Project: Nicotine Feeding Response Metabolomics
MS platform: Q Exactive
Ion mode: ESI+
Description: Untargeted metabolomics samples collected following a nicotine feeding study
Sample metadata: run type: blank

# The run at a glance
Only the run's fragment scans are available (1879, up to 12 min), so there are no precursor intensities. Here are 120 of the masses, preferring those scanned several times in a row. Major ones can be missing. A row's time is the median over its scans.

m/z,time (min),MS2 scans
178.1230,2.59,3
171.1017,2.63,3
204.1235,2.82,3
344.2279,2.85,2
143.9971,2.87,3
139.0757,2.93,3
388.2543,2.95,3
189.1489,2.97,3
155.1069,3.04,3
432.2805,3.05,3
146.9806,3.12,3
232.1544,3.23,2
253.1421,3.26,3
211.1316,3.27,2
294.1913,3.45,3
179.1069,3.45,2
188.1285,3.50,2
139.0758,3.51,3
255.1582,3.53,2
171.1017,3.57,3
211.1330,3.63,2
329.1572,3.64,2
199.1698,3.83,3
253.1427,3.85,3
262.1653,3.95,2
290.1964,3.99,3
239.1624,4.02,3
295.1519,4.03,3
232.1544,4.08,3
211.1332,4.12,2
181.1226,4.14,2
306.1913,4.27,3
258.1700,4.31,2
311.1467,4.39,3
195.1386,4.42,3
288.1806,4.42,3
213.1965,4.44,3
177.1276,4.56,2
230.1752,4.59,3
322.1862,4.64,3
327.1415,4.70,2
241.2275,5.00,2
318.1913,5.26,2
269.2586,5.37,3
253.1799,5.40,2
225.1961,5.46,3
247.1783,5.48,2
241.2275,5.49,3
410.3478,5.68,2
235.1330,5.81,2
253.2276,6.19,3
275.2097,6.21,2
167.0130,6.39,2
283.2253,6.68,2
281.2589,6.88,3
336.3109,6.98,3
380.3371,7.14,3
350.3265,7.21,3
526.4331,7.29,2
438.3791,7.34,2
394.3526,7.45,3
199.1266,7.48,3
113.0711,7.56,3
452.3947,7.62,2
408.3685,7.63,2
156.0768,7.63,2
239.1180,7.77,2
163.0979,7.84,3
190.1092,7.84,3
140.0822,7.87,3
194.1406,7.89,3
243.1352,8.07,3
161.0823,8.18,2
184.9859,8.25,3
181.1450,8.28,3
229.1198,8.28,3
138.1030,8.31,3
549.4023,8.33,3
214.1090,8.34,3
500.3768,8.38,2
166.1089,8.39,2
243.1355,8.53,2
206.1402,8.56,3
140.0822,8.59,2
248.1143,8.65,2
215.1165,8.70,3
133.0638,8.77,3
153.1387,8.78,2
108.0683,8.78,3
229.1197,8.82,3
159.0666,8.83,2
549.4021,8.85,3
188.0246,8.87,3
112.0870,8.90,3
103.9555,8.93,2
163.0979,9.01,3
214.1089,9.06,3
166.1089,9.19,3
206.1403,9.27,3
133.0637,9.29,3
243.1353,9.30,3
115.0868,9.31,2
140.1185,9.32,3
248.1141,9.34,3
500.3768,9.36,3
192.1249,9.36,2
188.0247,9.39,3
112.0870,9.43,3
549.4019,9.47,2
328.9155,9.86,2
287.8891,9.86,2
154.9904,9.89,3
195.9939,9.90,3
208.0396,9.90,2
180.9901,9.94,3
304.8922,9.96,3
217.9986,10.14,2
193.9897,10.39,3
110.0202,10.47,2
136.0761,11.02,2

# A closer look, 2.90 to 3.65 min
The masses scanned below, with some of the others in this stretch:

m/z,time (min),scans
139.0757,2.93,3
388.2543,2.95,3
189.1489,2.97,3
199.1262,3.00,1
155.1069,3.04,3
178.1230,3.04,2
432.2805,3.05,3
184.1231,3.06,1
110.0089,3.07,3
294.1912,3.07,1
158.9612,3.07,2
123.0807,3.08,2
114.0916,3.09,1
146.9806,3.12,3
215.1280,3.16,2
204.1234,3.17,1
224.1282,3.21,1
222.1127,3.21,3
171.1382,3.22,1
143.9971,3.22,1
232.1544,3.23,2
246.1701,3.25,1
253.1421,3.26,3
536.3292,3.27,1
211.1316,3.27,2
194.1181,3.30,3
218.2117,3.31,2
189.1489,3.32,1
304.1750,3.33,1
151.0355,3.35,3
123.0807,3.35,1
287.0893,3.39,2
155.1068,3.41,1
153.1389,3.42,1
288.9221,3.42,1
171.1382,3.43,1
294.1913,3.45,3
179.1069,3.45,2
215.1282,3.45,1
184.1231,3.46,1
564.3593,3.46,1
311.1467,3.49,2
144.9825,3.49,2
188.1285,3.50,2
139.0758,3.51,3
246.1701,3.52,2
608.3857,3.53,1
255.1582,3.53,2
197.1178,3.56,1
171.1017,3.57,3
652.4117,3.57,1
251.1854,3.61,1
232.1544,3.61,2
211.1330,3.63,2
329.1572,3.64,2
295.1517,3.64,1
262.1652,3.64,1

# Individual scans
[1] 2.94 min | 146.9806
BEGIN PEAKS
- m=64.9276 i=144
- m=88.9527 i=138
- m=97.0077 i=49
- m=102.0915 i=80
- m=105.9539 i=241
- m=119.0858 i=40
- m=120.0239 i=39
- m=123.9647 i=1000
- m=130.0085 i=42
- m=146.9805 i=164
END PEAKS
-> Reads as inorganic or metal-containing ion.

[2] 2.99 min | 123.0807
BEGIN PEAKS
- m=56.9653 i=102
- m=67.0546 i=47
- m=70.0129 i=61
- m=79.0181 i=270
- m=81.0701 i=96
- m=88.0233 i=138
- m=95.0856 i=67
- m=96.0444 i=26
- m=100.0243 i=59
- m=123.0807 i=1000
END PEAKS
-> Ion C8H11O+, likely [M+H]+ of C8H10O; structure open.
Annotated peaks: 67.0546 = C5H7+ (C3H4O lost); 79.0181 = C5H3O+ (C3H8 lost); 81.0701 = C6H9+ (C2H2O lost); 95.0856 = C7H11+ (CO lost)

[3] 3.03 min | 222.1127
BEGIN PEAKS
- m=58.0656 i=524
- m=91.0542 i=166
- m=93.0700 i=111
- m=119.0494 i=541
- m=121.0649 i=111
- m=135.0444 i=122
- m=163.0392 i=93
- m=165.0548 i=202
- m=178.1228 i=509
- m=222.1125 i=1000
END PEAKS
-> Composition C12H16NO3+; not identified further.
Annotated peaks: 58.0656 = C3H8N+; 91.0542 = C7H7+; 93.0700 = C7H9+; 119.0494 = C8H7O+; 121.0649 = C8H9O+; 135.0444 = C8H7O2+ (C4H9NO lost); 163.0392 = C9H7O3+ (C3H9N lost); 165.0548 = C9H9O3+ (C3H7N lost); 178.1228 = C11H16NO+ (CO2 lost); 222.1125 = C12H16NO3+ (precursor)

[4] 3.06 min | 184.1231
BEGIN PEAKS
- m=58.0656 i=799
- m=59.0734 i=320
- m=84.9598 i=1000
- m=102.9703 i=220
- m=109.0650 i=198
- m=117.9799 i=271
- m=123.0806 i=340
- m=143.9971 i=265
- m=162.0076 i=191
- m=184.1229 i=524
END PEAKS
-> No confident formula. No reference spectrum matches.

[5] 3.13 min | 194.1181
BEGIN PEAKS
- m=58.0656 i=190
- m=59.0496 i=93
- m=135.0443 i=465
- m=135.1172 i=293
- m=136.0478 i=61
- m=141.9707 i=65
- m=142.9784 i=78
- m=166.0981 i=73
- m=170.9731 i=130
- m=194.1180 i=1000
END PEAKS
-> Best ion formula, uncertain: C11H16NO2+.
Annotated peaks: 58.0656 = C3H8N+; 59.0496 = C3H7O+; 135.0443 = C8H7O2+ (C3H9N lost); 135.1172 = C10H15+ (CHNO2 lost); 166.0981 = C10H14O2+•; 194.1180 = C11H16NO2+ (precursor)

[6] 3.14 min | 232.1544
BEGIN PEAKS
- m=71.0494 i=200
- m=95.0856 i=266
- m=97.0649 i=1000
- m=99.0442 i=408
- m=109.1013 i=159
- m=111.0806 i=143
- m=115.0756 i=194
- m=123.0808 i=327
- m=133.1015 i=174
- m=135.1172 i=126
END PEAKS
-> Composition C11H22NO4+; not identified further.
Annotated peaks: 71.0494 = C4H7O+; 95.0856 = C7H11+; 97.0649 = C6H9O+; 99.0442 = C5H7O2+; 109.1013 = C8H13+; 111.0806 = C7H11O+; 115.0756 = C6H11O2+; 133.1015 = C10H13+; 135.1172 = C10H15+

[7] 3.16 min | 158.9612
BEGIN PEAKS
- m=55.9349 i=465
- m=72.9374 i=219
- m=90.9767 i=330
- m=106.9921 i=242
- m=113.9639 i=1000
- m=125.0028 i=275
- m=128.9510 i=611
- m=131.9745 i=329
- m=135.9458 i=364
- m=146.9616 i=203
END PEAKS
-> Reads as inorganic or metal-containing ion.

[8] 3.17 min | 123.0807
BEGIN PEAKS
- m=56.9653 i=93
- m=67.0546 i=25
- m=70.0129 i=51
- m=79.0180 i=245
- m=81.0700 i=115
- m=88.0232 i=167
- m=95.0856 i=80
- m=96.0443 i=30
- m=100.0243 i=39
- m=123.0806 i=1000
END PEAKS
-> Ion C8H11O+, likely [M+H]+ of C8H10O; structure open.
Annotated peaks: 67.0546 = C5H7+ (C3H4O lost); 79.0180 = C5H3O+ (C3H8 lost); 81.0700 = C6H9+ (C2H2O lost); 95.0856 = C7H11+ (CO lost)

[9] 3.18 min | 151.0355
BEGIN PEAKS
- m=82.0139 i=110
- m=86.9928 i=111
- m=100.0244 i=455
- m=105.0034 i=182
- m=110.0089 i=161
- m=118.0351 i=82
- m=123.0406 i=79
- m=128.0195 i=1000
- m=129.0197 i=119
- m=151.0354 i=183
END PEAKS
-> Likely magnesium adduct ion: MgC5H7N2O2+.

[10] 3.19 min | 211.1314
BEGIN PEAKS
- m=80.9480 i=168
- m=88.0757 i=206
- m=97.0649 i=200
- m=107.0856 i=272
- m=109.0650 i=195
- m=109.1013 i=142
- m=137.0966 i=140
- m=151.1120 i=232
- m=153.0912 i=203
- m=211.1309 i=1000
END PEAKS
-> By mass alone: 151.1120 C10H15O+, 137.0966 C9H13O+, 109.1013 C8H13+, 109.0650 C7H9O+, 107.0856 C8H11+, 97.0649 C6H9O+, 88.0757 C4H10NO+. No confident formula. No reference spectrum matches.

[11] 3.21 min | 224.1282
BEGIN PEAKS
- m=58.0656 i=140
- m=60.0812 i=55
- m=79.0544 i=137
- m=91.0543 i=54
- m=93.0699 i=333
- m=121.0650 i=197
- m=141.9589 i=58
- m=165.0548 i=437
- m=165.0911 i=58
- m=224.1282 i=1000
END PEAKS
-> Composition C12H18NO3+; not identified further.
Annotated peaks: 58.0656 = C3H8N+; 60.0812 = C3H10N+; 79.0544 = C6H7+; 91.0543 = C7H7+; 93.0699 = C7H9+; 121.0650 = C8H9O+; 165.0548 = C9H9O3+ (C3H9N lost); 165.0911 = C10H13O2+ (C2H5NO lost); 224.1282 = C12H18NO3+ (precursor)

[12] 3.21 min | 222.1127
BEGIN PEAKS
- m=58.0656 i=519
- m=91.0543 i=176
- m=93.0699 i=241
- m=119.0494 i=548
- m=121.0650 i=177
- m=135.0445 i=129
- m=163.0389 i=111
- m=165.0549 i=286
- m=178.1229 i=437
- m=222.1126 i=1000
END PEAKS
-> Composition C12H16NO3+; not identified further.
Annotated peaks: 58.0656 = C3H8N+; 91.0543 = C7H7+; 93.0699 = C7H9+; 119.0494 = C8H7O+; 121.0650 = C8H9O+; 135.0445 = C8H7O2+ (C4H9NO lost); 163.0389 = C9H7O3+ (C3H9N lost); 165.0549 = C9H9O3+ (C3H7N lost); 178.1229 = C11H16NO+ (CO2 lost); 222.1126 = C12H16NO3+ (precursor)

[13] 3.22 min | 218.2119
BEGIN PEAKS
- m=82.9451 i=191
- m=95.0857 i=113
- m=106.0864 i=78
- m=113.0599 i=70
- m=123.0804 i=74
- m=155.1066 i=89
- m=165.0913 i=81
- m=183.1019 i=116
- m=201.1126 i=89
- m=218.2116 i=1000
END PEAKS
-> Best ion formula, uncertain: C12H28NO2+. This scan alone may not settle the call.

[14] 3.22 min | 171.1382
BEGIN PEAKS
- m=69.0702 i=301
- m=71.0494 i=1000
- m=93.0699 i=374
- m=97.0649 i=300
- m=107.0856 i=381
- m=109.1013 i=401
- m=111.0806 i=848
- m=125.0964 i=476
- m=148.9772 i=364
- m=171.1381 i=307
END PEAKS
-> Composition C10H19O2+; not identified further.
Annotated peaks: 69.0702 = C5H9+; 71.0494 = C4H7O+; 93.0699 = C7H9+; 97.0649 = C6H9O+ (C4H10O lost); 107.0856 = C8H11+; 109.1013 = C8H13+ (C2H6O2 lost); 111.0806 = C7H11O+ (C3H8O lost); 125.0964 = C8H13O+ (C2H6O lost); 171.1381 = C10H19O2+ (precursor)

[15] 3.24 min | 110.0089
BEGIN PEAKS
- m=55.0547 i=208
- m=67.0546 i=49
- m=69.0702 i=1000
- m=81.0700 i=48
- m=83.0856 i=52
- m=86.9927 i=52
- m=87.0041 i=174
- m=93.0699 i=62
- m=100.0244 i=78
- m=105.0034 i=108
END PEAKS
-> Likely magnesium adduct ion: MgC3H4NO2+. This scan alone may not settle the call.

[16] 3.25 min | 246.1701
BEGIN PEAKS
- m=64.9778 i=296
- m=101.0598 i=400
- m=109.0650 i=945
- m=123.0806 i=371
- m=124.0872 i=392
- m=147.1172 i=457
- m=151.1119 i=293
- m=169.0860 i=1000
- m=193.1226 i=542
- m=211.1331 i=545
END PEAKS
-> Ion C12H24NO4+, likely [M+NH4]+ of C12H20O4; structure open.
Annotated peaks: 101.0598 = C5H9O2+; 109.0650 = C7H9O+; 147.1172 = C11H15+; 151.1119 = C10H15O+; 169.0860 = C9H13O3+; 193.1226 = C12H17O2+ (2 H2O + NH3 lost); 211.1331 = C12H19O3+ (H2O + NH3 lost)

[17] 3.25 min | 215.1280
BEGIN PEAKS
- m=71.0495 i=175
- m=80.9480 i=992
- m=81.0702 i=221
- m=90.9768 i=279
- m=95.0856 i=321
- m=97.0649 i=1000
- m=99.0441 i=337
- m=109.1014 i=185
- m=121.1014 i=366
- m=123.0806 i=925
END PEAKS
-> Ion C11H19O4+, likely [M+H]+ of C11H18O4; structure open.
Annotated peaks: 71.0495 = C4H7O+; 81.0702 = C6H9+; 95.0856 = C7H11+; 97.0649 = C6H9O+; 99.0441 = C5H7O2+; 109.1014 = C8H13+; 121.1014 = C9H13+ (C2H6O4 lost)

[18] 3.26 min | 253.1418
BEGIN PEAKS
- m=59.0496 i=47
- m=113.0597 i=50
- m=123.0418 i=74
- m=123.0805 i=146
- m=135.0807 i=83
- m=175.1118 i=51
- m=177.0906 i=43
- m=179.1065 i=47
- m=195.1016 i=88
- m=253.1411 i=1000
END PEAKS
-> By mass alone: 135.0807 C9H11O+, 113.0597 C6H9O2+, 59.0496 C3H7O+. No confident formula. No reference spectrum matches.

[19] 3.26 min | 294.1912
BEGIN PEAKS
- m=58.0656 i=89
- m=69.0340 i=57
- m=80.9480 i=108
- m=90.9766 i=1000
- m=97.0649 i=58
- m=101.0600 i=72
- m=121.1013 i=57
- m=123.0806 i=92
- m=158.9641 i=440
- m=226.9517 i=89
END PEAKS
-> Reads as inorganic or metal-containing ion.

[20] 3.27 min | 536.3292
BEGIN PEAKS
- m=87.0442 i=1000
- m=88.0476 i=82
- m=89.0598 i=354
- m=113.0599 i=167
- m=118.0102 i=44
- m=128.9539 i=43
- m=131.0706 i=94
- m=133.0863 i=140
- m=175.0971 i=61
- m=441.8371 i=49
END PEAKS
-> Ion C22H50NO13+, likely [M+NH4]+ of C22H46O13; structure open.
Annotated peaks: 87.0442 = C4H7O2+; 89.0598 = C4H9O2+; 113.0599 = C6H9O2+; 131.0706 = C6H11O3+; 133.0863 = C6H13O3+; 175.0971 = C8H15O4+

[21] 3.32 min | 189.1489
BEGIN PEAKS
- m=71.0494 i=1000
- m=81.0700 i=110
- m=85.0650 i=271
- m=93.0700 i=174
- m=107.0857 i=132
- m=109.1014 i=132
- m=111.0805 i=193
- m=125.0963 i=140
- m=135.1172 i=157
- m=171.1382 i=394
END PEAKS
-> Ion C10H21O3+, likely [M+H]+ of C10H20O3; structure open.
Annotated peaks: 71.0494 = C4H7O+; 81.0700 = C6H9+; 85.0650 = C5H9O+; 93.0700 = C7H9+; 107.0857 = C8H11+; 109.1014 = C8H13+; 111.0805 = C7H11O+; 125.0963 = C8H13O+; 135.1172 = C10H15+ (3 H2O lost); 171.1382 = C10H19O2+ (H2O lost)
Possible structures for C10H20O3 [M+H]+ (probability): 10-Hydroxydecanoic acid, O=C(O)CCCCCCCCCO, p=6%; 2,6-Dimethyl-7-octene-2,3,6-triol, C=CC(C)(O)CCC(O)C(C)(C)O, p=4%; other, p=90%

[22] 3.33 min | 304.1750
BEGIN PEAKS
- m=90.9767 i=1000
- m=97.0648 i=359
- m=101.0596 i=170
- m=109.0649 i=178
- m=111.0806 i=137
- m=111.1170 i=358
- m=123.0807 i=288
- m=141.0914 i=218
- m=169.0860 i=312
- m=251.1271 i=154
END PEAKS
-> By mass alone: 141.0914 C8H13O2+, 111.1170 C8H15+, 111.0806 C7H11O+, 109.0649 C7H9O+, 101.0596 C5H9O2+, 97.0648 C6H9O+. No confident formula. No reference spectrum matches.

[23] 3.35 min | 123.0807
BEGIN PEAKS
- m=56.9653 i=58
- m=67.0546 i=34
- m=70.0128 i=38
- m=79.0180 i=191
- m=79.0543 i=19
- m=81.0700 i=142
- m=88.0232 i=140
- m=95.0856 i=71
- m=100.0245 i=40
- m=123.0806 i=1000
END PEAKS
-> Ion C8H11O+, likely [M+H]+ of C8H10O; structure open.
Annotated peaks: 67.0546 = C5H7+ (C3H4O lost); 79.0180 = C5H3O+ (C3H8 lost); 79.0543 = C6H7+ (C2H4O lost); 81.0700 = C6H9+ (C2H2O lost); 95.0856 = C7H11+ (CO lost)

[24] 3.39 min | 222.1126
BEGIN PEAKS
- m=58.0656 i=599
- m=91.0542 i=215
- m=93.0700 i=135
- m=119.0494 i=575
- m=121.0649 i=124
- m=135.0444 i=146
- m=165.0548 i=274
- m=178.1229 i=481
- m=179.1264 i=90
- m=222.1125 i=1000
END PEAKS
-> Composition C12H16NO3+; not identified further.
Annotated peaks: 58.0656 = C3H8N+; 91.0542 = C7H7+; 93.0700 = C7H9+; 119.0494 = C8H7O+; 121.0649 = C8H9O+; 135.0444 = C8H7O2+ (C4H9NO lost); 165.0548 = C9H9O3+ (C3H7N lost); 178.1229 = C11H16NO+ (CO2 lost); 222.1125 = C12H16NO3+ (precursor)

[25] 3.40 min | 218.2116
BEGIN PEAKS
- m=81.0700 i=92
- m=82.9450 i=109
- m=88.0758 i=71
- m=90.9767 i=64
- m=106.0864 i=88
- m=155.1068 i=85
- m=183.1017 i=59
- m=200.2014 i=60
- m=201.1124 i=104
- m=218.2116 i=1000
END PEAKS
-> Best ion formula, uncertain: C12H28NO2+.

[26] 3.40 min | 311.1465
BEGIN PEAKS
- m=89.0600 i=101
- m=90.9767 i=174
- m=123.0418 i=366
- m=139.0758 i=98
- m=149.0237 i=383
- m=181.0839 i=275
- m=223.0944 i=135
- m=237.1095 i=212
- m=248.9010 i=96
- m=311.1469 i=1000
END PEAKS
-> Composition C14H24NaO6+; not identified further.
Annotated peaks: 89.0600 = C4H9O2+; 123.0418 = C5H8NaO2+; 139.0758 = C8H11O2+; 149.0237 = C8H5O3+; 181.0839 = C8H14NaO3+; 223.0944 = C10H16NaO4+ (C4H8O2 lost); 237.1095 = C11H18NaO4+ (C3H6O2 lost); 311.1469 = C14H24NaO6+ (precursor)

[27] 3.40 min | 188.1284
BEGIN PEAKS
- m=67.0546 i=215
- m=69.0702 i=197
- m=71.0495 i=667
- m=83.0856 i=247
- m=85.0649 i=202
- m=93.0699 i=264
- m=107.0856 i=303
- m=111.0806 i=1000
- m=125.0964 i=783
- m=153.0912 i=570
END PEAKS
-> Ion C9H18NO3+, likely [M+NH4]+ of C9H14O3; structure open.
Annotated peaks: 67.0546 = C5H7+; 69.0702 = C5H9+; 71.0495 = C4H7O+; 83.0856 = C6H11+; 85.0649 = C5H9O+; 93.0699 = C7H9+; 107.0856 = C8H11+; 111.0806 = C7H11O+ (C2H7NO2 lost); 125.0964 = C8H13O+ (CH5NO2 lost); 153.0912 = C9H13O2+ (H2O + NH3 lost)

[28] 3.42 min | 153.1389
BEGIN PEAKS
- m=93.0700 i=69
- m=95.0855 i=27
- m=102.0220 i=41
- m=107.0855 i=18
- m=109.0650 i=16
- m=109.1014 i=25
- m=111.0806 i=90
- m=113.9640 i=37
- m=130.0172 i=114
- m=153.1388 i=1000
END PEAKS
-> Best ion formula, uncertain: C9H17N2+. This spectrum alone may not be enough to confirm it.

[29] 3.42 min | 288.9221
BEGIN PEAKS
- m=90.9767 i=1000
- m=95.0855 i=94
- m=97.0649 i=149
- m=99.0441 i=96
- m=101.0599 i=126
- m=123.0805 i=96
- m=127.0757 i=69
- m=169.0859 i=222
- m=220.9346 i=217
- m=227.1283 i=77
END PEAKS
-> No confident formula. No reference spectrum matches.

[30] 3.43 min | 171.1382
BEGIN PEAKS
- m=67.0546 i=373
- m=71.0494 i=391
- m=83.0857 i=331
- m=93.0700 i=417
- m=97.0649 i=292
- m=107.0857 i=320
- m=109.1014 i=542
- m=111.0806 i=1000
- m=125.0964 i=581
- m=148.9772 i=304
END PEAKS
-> Composition C10H19O2+; not identified further.
Annotated peaks: 67.0546 = C5H7+; 71.0494 = C4H7O+; 83.0857 = C6H11+ (C4H8O2 lost); 93.0700 = C7H9+; 97.0649 = C6H9O+ (C4H10O lost); 107.0857 = C8H11+; 109.1014 = C8H13+ (C2H6O2 lost); 111.0806 = C7H11O+ (C3H8O lost); 125.0964 = C8H13O+ (C2H6O lost)

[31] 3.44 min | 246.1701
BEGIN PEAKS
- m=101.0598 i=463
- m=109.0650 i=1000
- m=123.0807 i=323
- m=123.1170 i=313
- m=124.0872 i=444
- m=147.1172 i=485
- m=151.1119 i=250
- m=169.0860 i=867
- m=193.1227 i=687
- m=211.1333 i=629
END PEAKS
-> Ion C12H24NO4+, likely [M+NH4]+ of C12H20O4; structure open.
Annotated peaks: 101.0598 = C5H9O2+; 109.0650 = C7H9O+; 123.1170 = C9H15+; 147.1172 = C11H15+; 151.1119 = C10H15O+; 169.0860 = C9H13O3+; 193.1227 = C12H17O2+ (2 H2O + NH3 lost); 211.1333 = C12H19O3+ (H2O + NH3 lost)

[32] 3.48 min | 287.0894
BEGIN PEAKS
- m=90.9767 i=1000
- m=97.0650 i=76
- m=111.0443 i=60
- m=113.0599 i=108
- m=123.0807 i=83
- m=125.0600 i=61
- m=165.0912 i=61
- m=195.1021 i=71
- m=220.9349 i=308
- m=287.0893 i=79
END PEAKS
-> By mass alone: 125.0600 C7H9O2+, 113.0599 C6H9O2+, 111.0443 C6H7O2+, 97.0650 C6H9O+. No confident formula. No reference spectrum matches.

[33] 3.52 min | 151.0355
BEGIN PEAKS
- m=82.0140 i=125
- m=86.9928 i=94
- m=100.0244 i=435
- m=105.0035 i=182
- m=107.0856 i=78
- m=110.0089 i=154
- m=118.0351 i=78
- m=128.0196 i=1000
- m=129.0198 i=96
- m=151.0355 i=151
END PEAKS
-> Likely magnesium adduct ion: MgC5H7N2O2+.

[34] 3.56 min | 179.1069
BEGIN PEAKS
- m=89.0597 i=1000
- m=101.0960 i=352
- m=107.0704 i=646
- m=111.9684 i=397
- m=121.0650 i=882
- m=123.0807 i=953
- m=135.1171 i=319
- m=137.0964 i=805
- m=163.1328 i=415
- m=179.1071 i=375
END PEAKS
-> Composition C11H15O2+; not identified further.
Annotated peaks: 121.0650 = C8H9O+ (C3H6O lost); 135.1171 = C10H15+ (CO2 lost); 137.0964 = C9H13O+ (C2H2O lost); 179.1071 = C11H15O2+ (precursor)

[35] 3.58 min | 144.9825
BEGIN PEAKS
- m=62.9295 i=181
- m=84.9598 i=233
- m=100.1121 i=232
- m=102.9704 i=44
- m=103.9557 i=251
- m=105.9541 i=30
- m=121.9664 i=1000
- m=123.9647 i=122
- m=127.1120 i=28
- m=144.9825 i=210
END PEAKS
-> Reads as inorganic or metal-containing ion.

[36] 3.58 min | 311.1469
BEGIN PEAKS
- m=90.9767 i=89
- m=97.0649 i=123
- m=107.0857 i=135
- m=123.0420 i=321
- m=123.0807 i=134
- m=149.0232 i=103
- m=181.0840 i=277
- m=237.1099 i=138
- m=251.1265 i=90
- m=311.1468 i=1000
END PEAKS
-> Best ion formula, uncertain: C14H24NaO6+.
Annotated peaks: 97.0649 = C6H9O+; 107.0857 = C8H11+; 123.0420 = C5H8NaO2+; 149.0232 = C8H5O3+; 181.0840 = C8H14NaO3+; 237.1099 = C11H18NaO4+ (C3H6O2 lost); 251.1265 = C12H20NaO4+ (C2H4O2 lost); 311.1468 = C14H24NaO6+ (precursor)

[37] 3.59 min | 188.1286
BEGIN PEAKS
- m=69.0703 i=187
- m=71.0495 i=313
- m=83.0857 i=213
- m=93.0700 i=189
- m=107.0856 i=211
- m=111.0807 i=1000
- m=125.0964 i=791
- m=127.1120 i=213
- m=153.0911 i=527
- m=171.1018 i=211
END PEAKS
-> Ion C9H18NO3+, likely [M+NH4]+ of C9H14O3; structure open.
Annotated peaks: 69.0703 = C5H9+; 71.0495 = C4H7O+; 83.0857 = C6H11+; 93.0700 = C7H9+; 107.0856 = C8H11+; 111.0807 = C7H11O+ (C2H7NO2 lost); 125.0964 = C8H13O+ (CH5NO2 lost); 127.1120 = C8H15O+ (CH3NO2 lost); 153.0911 = C9H13O2+ (H2O + NH3 lost); 171.1018 = C9H15O3+ (NH3 lost)
Possible structures for C9H14O3 [M+NH4]+ (probability): 5-acetyl-4,4,5-trimethyloxolan-2-one, CC(=O)C1(C)OC(=O)CC1(C)C, p=6%; 7-acetyl-7-methyloxepan-2-one, CC(=O)C1(C)CCCCC(=O)O1, p=4%; other, p=90%

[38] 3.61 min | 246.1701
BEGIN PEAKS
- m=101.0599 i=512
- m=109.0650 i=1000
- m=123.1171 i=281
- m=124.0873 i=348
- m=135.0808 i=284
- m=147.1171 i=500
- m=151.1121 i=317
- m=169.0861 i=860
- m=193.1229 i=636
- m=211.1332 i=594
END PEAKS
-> Composition C12H24NO4+; not identified further.
Annotated peaks: 101.0599 = C5H9O2+; 109.0650 = C7H9O+; 123.1171 = C9H15+; 135.0808 = C9H11O+; 147.1171 = C11H15+; 151.1121 = C10H15O+; 169.0861 = C9H13O3+; 193.1229 = C12H17O2+ (2 H2O + NH3 lost); 211.1332 = C12H19O3+ (H2O + NH3 lost)

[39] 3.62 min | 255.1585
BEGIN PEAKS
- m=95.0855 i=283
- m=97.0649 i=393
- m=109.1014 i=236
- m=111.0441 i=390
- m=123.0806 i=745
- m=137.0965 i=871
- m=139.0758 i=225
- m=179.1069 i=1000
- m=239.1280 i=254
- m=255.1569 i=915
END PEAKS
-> Mass differences fit C6H10O4 to 109.1014. By mass alone: 139.0758 C8H11O2+, 137.0965 C9H13O+, 111.0441 C6H7O2+, 109.1014 C8H13+, 97.0649 C6H9O+, 95.0855 C7H11+. Formula candidates: C14H23O4+, score 0.50. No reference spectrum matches. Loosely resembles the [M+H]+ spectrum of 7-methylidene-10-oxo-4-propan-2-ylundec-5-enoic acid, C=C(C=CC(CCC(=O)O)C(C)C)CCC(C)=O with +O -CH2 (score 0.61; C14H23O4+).

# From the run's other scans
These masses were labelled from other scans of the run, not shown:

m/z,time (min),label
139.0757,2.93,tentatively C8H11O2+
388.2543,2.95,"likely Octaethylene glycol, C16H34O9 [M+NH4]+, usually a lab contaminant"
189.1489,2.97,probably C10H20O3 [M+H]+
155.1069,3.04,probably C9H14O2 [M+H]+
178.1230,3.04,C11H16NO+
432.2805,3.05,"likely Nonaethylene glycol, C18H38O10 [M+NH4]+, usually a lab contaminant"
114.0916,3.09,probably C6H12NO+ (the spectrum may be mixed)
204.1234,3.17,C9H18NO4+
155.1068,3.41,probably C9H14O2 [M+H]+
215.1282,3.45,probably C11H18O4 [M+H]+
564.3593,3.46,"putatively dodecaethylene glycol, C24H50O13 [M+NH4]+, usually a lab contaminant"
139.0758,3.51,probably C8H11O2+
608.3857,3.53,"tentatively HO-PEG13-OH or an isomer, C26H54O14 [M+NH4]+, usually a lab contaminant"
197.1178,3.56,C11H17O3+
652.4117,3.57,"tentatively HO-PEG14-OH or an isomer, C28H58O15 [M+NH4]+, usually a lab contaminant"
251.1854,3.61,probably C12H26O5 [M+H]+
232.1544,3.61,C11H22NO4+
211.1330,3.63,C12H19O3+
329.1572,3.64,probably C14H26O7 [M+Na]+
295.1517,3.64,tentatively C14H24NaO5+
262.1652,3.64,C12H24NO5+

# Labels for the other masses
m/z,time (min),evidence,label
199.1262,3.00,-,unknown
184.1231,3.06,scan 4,unknown
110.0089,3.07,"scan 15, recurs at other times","probably a magnesium adduct ion (perhaps background, or a peak's tail)"
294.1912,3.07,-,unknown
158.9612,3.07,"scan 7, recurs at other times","probably an inorganic or metal-containing ion (perhaps background, or a peak's tail)"
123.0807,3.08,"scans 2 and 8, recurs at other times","probably C8H10O [M+H]+ (perhaps background, or a peak's tail)"
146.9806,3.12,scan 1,probably an inorganic or metal-containing ion
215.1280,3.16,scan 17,probably C11H18O4 [M+H]+
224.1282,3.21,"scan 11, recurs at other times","C12H18NO3+ (perhaps background, or a peak's tail)"
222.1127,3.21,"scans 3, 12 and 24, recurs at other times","C12H16NO3+ (perhaps background, or a peak's tail)"
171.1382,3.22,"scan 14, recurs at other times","C10H19O2+ (perhaps background, or a peak's tail)"
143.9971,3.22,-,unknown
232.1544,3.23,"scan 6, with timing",probably [M+NH4]+ of the molecule that gives 215.1280 (C11H18O4)
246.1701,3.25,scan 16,probably C12H20O4 [M+NH4]+
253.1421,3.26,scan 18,unknown
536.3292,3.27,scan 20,probably C22H46O13 [M+NH4]+
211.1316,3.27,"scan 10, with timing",probably [M+Na]+ of the molecule that gives 189.1489 (C10H20O3)
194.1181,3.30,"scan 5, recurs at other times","tentatively C11H16NO2+ (perhaps background, or a peak's tail)"
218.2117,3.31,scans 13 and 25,tentatively C12H28NO2+
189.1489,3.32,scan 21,probably C10H20O3 [M+H]+
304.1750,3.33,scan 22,unknown
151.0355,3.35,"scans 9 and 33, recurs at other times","probably a magnesium adduct ion (perhaps background, or a peak's tail)"
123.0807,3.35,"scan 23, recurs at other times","probably C8H10O [M+H]+ (perhaps background, or a peak's tail)"
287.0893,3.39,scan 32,unknown
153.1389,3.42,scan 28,tentatively C9H17N2+
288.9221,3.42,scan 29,unknown
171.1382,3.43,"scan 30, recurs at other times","C10H19O2+ (perhaps background, or a peak's tail)"
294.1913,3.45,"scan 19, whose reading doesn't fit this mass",unknown
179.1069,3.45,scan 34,C11H15O2+
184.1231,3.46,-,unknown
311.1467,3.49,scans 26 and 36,C14H24NaO6+
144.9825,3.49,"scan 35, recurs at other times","probably an inorganic or metal-containing ion (perhaps background, or a peak's tail)"
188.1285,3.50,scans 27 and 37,probably C9H14O3 [M+NH4]+
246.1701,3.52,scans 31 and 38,probably C12H20O4 [M+NH4]+
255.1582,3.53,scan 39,unknown
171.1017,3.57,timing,probably [M+H]+ of the molecule that gives 188.1285 (C9H14O3)

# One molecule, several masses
- At 3.16 min, 2 masses probably come from one molecule, C11H18O4: 215.1280 [M+H]+ and 232.1544 [M+NH4]+.
- At 3.32 min, 2 masses probably come from one molecule, C10H20O3: 189.1489 [M+H]+ and 211.1316 [M+Na]+.
- At 3.50 min, 2 masses probably come from one molecule, C9H14O3: 188.1285 [M+NH4]+ and 171.1017 [M+H]+.